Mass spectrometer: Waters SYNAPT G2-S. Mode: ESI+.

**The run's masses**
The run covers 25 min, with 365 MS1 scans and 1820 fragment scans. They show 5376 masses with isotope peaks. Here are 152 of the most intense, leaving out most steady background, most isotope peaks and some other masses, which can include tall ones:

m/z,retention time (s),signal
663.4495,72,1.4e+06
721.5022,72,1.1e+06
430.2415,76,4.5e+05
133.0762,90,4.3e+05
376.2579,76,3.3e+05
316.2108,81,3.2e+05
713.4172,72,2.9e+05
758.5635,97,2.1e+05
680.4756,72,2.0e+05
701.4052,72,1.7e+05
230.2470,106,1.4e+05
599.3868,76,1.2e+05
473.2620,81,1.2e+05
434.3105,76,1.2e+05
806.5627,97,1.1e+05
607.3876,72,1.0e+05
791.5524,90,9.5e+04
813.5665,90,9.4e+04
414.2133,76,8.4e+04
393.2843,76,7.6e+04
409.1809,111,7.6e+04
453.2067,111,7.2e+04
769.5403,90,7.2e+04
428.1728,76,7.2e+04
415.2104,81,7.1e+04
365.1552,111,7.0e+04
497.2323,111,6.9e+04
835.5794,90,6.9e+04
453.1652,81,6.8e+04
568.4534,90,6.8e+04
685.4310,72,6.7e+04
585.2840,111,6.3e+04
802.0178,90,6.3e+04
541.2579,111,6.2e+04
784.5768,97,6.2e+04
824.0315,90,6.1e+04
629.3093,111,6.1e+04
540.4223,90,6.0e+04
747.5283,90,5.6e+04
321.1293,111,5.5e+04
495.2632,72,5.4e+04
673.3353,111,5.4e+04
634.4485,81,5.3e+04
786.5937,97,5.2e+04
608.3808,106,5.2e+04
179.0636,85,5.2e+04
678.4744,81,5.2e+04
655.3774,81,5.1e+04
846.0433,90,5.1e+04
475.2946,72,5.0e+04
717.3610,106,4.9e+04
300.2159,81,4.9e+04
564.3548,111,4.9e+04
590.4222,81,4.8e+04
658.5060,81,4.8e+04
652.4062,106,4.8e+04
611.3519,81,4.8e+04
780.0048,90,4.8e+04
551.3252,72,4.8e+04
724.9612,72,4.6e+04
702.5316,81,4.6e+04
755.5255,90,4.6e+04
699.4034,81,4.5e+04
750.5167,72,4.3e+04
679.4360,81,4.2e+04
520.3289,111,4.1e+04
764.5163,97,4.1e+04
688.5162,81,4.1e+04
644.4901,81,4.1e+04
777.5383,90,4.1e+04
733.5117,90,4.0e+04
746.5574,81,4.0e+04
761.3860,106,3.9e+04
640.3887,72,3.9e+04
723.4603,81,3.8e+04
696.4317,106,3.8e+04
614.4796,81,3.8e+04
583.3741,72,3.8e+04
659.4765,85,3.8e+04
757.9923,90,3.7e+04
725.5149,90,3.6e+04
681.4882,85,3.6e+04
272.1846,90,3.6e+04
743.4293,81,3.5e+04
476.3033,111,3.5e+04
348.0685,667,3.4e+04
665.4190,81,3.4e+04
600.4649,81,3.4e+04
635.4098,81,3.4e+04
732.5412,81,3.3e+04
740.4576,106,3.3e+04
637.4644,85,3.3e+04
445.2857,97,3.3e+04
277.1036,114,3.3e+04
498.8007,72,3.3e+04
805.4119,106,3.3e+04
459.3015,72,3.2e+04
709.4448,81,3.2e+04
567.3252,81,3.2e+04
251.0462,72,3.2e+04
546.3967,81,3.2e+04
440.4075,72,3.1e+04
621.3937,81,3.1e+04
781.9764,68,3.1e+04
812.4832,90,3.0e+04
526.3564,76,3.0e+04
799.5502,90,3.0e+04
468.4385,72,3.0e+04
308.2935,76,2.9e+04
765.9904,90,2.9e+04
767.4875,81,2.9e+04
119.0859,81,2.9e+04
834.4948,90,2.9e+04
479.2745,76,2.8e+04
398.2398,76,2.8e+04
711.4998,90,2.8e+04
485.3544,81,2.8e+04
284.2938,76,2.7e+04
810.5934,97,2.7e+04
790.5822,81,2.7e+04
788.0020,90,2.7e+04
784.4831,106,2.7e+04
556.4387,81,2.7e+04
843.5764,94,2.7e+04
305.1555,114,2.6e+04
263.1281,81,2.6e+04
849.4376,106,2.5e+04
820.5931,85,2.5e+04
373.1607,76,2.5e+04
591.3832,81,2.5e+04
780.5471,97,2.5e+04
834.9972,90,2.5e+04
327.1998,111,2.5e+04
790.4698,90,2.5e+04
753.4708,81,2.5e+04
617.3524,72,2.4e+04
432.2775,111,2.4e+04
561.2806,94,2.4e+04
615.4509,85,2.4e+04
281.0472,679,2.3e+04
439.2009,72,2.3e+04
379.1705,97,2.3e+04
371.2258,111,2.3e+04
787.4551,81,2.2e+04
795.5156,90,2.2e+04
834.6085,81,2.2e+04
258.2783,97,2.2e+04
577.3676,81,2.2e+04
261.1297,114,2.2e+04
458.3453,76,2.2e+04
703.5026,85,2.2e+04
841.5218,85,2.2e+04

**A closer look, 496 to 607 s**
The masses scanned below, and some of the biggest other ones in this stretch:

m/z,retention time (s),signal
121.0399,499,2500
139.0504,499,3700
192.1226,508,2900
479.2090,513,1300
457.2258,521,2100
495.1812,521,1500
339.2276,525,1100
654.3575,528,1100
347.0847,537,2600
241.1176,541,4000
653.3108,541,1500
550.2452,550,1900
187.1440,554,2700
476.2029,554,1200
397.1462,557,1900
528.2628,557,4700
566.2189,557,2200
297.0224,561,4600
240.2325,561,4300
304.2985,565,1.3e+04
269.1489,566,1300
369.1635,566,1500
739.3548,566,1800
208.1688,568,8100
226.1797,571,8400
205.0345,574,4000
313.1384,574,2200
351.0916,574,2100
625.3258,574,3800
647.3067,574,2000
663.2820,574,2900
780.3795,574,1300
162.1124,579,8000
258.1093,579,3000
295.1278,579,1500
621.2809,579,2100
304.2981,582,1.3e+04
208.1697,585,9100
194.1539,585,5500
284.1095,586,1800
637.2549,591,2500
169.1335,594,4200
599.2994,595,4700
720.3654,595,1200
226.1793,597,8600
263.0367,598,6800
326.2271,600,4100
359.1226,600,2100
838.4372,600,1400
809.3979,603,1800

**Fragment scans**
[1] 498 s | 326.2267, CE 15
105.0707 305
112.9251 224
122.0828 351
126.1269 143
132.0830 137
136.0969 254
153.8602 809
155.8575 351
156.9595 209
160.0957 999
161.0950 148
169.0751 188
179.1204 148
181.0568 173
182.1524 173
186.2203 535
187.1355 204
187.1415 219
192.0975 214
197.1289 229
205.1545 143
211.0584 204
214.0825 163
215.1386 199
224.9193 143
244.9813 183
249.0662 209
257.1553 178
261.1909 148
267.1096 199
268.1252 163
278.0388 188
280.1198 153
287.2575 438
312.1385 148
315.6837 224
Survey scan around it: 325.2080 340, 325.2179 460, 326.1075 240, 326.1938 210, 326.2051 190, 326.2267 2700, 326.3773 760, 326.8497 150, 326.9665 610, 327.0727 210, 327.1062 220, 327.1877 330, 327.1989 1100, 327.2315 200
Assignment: Fragments with one fitting formula: 136.0969 C5H14NO3+, 126.1269 C8H16N+, 105.0707 C8H9+. The spectrum may be mixed.

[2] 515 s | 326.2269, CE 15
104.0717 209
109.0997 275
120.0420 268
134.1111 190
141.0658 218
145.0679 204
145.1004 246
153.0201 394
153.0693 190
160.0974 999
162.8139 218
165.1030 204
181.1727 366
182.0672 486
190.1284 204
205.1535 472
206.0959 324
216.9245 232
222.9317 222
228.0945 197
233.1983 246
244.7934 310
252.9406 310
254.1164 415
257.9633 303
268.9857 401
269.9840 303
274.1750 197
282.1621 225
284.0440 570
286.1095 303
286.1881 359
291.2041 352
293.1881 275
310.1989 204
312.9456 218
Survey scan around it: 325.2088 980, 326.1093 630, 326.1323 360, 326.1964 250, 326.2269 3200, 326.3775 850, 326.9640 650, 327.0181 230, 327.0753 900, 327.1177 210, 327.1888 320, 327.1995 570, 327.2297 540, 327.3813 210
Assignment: Fragments with one fitting formula: 104.0717 C4H10NO2+. The spectrum may be mixed.

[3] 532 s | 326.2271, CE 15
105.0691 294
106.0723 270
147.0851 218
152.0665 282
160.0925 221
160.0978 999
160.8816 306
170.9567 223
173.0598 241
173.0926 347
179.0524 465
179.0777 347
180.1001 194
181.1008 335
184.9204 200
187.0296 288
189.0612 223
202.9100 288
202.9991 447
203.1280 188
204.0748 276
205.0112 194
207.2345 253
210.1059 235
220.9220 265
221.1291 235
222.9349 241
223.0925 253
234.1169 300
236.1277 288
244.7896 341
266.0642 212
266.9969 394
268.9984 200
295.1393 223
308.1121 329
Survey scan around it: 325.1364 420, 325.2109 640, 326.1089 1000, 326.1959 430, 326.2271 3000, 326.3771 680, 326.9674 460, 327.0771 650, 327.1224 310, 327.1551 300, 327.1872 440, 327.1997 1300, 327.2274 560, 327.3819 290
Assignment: Unassigned. The spectrum may be mixed.

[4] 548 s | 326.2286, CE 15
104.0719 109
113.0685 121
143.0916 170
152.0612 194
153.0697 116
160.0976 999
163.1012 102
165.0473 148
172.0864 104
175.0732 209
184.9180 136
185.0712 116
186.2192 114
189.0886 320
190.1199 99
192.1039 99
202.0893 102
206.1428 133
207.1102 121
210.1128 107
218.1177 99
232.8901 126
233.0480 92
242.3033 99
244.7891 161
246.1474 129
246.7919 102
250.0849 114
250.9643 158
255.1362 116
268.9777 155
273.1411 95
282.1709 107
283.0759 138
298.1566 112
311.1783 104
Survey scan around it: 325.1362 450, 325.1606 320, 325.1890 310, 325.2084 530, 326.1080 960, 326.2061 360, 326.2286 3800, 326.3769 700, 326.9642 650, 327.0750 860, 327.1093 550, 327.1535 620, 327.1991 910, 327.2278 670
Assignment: Fragments with one fitting formula: 160.0976 C7H14NO3+, 104.0719 C4H10NO2+. The spectrum may be mixed.

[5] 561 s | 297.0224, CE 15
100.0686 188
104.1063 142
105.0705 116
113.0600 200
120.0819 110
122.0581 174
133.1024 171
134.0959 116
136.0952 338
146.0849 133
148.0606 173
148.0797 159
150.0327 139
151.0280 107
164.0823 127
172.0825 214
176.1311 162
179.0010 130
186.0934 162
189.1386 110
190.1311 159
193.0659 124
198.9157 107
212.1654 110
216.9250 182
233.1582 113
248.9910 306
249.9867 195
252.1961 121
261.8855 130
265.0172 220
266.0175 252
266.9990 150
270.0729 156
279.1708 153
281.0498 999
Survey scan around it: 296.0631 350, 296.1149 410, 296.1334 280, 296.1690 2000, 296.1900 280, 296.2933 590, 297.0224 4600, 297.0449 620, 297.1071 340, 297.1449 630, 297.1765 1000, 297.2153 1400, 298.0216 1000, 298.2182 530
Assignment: Unassigned. The spectrum may be mixed.

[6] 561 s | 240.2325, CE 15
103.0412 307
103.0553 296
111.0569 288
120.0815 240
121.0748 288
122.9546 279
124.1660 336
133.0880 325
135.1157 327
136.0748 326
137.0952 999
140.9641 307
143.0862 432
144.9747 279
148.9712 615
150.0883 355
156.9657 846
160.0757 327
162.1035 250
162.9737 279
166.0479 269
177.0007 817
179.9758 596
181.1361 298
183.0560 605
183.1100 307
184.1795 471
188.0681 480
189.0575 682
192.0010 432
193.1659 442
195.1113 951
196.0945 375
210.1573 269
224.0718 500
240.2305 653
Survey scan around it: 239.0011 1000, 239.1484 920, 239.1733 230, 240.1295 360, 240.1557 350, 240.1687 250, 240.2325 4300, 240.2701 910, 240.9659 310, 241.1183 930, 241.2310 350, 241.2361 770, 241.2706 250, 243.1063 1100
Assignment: Not annotated. The spectrum may be mixed.

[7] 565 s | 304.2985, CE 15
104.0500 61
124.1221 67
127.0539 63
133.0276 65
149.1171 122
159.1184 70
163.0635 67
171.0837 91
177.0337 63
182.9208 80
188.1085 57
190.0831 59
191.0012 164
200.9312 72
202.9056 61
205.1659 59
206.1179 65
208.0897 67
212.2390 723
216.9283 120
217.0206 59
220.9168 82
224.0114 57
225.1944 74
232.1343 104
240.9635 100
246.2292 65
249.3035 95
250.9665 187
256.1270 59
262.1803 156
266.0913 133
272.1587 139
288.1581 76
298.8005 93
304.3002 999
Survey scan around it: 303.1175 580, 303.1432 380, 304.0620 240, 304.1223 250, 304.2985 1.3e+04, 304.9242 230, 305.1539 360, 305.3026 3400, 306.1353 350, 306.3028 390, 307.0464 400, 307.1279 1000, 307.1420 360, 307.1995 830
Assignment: Tentatively Benzododecinium, CCCCCCCCCCCC[N+](C)(C)Cc1ccccc1 or a related isomer (C21H38N, [M]+).

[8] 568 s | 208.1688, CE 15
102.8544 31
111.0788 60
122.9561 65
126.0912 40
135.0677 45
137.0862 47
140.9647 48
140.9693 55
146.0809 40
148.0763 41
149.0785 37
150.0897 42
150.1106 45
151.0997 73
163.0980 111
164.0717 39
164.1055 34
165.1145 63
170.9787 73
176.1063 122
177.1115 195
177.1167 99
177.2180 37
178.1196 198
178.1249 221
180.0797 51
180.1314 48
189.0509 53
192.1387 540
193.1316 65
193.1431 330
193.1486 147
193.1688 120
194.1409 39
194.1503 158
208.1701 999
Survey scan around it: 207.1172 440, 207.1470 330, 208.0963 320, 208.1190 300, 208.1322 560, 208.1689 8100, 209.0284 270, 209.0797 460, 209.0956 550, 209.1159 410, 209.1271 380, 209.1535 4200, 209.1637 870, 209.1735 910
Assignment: Ion formula probably C13H22NO+.

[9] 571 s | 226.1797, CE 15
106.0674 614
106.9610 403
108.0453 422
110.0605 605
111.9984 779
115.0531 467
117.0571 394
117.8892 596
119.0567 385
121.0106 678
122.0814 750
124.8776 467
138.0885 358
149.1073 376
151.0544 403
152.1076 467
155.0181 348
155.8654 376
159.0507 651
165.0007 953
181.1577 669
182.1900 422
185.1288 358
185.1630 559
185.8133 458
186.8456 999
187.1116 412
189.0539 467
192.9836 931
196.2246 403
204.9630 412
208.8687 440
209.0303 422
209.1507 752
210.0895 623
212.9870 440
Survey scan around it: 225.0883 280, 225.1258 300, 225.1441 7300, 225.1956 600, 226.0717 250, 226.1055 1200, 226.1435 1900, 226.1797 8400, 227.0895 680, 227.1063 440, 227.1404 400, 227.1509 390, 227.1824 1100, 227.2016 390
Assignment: Ion formula probably C13H24NO2+. Some main peaks are unassigned, so the spectrum may be mixed. The spectrum may be mixed.

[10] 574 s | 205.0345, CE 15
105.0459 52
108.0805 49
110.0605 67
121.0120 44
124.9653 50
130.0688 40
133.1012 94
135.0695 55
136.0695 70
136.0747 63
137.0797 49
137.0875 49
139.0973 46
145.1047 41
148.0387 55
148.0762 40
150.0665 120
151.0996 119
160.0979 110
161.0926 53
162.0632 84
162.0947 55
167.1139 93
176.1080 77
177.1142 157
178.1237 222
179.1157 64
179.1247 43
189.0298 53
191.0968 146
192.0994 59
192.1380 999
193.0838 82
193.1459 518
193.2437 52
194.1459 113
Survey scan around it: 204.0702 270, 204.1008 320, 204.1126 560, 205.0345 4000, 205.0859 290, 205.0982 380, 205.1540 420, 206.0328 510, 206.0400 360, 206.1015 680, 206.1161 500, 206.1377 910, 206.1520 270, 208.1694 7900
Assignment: Unknown. The spectrum may be mixed.

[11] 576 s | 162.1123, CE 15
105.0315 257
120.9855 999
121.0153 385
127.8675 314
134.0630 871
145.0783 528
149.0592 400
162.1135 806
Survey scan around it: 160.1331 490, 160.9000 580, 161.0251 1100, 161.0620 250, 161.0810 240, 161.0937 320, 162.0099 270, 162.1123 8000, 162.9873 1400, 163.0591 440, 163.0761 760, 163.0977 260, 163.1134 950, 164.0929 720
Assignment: Ion formula probably C7H16NO3+. This scan alone may not settle the call. Some main peaks are unassigned, so the spectrum may be mixed.

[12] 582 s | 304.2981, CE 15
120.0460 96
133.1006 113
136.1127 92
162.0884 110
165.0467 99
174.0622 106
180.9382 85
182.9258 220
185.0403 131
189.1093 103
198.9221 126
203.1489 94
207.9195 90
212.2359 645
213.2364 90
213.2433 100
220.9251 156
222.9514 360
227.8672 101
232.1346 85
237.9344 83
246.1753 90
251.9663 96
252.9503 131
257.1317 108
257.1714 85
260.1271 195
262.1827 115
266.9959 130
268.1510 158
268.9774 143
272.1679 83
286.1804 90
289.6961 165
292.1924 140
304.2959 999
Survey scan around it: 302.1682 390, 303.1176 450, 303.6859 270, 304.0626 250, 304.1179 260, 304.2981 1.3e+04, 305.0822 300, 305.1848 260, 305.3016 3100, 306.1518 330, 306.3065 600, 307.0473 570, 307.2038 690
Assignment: No annotation.

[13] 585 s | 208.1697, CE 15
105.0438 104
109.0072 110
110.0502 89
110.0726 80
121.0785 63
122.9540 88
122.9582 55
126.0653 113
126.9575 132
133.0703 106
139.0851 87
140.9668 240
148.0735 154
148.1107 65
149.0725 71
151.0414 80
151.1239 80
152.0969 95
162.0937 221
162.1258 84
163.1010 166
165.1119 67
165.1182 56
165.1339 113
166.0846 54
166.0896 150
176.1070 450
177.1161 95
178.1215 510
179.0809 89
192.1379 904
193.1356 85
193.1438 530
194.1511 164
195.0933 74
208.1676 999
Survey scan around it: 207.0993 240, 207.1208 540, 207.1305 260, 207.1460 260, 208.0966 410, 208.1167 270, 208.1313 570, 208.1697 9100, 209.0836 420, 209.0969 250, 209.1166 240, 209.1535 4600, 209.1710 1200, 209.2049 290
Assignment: Fragments with one fitting formula: 151.1239 C9H15N2+.

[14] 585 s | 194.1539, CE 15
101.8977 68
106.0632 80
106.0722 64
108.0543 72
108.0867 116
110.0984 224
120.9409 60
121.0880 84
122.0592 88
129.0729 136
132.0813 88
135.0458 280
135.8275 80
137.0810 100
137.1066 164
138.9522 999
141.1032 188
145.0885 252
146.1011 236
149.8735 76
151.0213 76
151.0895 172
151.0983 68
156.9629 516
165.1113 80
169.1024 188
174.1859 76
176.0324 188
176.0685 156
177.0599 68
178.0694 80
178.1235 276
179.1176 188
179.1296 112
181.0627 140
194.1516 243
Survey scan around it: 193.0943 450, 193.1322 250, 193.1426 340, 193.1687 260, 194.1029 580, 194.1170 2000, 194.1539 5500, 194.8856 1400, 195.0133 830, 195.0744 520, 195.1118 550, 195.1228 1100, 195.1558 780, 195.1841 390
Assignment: Ion formula probably C12H20NO+. Some main peaks are unassigned, so the spectrum may be mixed. The spectrum may be mixed.

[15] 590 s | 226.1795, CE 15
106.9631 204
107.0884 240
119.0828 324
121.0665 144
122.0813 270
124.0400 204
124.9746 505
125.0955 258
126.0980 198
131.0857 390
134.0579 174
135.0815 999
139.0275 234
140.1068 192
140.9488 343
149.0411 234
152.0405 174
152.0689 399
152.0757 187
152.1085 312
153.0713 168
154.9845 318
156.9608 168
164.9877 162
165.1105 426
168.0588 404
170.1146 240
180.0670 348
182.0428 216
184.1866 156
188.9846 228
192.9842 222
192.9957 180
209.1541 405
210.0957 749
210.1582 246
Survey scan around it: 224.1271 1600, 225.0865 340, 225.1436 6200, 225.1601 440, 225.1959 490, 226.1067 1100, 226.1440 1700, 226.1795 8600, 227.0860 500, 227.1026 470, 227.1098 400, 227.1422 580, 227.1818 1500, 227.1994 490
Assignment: Ion formula probably C13H24NO2+. This scan alone may not settle the call. Some main peaks are unassigned, so the spectrum may be mixed.

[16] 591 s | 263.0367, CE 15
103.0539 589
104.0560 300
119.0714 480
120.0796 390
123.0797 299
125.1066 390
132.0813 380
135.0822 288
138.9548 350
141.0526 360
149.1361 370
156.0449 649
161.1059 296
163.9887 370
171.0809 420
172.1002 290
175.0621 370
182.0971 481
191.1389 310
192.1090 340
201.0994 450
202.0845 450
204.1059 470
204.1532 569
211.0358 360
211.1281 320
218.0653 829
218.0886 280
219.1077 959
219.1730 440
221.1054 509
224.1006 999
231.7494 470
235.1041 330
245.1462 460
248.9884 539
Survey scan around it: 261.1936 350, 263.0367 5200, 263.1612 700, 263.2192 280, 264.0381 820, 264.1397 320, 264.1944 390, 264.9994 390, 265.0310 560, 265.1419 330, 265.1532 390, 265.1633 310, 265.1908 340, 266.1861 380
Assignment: Fragments with one fitting formula: 103.0539 C8H7+.

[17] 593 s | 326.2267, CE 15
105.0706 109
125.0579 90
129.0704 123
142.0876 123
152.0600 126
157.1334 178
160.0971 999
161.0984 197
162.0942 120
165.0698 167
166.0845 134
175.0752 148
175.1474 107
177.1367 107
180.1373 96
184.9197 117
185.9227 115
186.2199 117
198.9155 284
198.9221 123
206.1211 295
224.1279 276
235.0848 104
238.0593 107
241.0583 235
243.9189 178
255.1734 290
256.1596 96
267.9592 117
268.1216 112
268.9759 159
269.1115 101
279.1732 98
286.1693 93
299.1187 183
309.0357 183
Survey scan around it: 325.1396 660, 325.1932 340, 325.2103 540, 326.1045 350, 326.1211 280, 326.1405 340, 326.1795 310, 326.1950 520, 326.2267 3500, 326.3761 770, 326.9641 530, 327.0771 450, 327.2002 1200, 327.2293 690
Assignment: Fragments with one fitting formula: 105.0706 C8H9+. The spectrum may be mixed.

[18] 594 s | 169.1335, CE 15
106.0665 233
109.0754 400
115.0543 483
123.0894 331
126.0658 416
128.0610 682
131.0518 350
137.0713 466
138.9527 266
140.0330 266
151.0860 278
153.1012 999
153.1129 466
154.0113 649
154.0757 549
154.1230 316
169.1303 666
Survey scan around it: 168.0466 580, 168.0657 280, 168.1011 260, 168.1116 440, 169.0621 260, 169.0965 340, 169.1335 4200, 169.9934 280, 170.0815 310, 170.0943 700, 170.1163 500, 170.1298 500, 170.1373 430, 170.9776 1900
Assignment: Unknown. The spectrum may be mixed.

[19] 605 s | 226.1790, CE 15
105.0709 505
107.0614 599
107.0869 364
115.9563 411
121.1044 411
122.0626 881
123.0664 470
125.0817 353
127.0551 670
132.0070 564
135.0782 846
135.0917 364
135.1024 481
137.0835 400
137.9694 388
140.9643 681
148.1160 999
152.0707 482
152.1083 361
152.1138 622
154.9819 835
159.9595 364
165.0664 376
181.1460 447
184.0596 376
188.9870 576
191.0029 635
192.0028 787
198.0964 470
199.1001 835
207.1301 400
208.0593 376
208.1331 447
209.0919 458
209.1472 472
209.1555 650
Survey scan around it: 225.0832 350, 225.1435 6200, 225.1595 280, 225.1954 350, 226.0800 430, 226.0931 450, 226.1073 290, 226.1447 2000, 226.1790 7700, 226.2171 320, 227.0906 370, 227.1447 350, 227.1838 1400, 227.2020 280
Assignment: Ion formula probably C13H24NO2+. Some main peaks are unassigned, so the spectrum may be mixed.

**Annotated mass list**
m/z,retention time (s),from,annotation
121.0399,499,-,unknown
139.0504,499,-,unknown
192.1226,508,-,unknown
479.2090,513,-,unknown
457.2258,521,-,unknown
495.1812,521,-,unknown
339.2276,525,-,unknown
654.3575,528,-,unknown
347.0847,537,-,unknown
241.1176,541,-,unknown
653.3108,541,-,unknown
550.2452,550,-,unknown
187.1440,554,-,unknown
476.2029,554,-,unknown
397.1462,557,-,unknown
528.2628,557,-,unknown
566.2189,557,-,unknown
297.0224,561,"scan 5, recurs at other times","unknown (perhaps background, or a peak's tail)"
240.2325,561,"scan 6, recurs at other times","unknown (perhaps background, or a peak's tail)"
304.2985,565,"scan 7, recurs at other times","tentatively Benzododecinium or an isomer, C21H38N [M]+, usually a lab contaminant (perhaps background, or a peak's tail)"
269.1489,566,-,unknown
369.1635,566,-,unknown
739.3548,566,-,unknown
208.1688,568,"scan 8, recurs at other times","tentatively C13H22NO+ (perhaps background, or a peak's tail)"
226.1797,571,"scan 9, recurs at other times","tentatively C13H24NO2+ (the spectrum may be mixed) (perhaps background, or a peak's tail)"
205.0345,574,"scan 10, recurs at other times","unknown (perhaps background, or a peak's tail)"
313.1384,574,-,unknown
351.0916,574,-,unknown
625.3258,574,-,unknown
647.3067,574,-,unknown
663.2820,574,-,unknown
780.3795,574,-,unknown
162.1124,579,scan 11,tentatively C7H16NO3+ (the spectrum may be mixed)
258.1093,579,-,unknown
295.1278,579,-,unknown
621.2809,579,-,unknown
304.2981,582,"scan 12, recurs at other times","unknown (perhaps background, or a peak's tail)"
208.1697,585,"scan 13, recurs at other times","unknown (perhaps background, or a peak's tail)"
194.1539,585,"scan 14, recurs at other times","tentatively C12H20NO+ (the spectrum may be mixed) (perhaps background, or a peak's tail)"
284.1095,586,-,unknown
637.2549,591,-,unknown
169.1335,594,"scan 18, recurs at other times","unknown (perhaps background, or a peak's tail)"
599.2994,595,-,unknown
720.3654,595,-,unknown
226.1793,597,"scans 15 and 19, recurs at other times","tentatively C13H24NO2+ (the spectrum may be mixed) (perhaps background, or a peak's tail)"
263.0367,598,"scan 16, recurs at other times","unknown (perhaps background, or a peak's tail)"
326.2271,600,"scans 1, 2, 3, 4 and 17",unknown
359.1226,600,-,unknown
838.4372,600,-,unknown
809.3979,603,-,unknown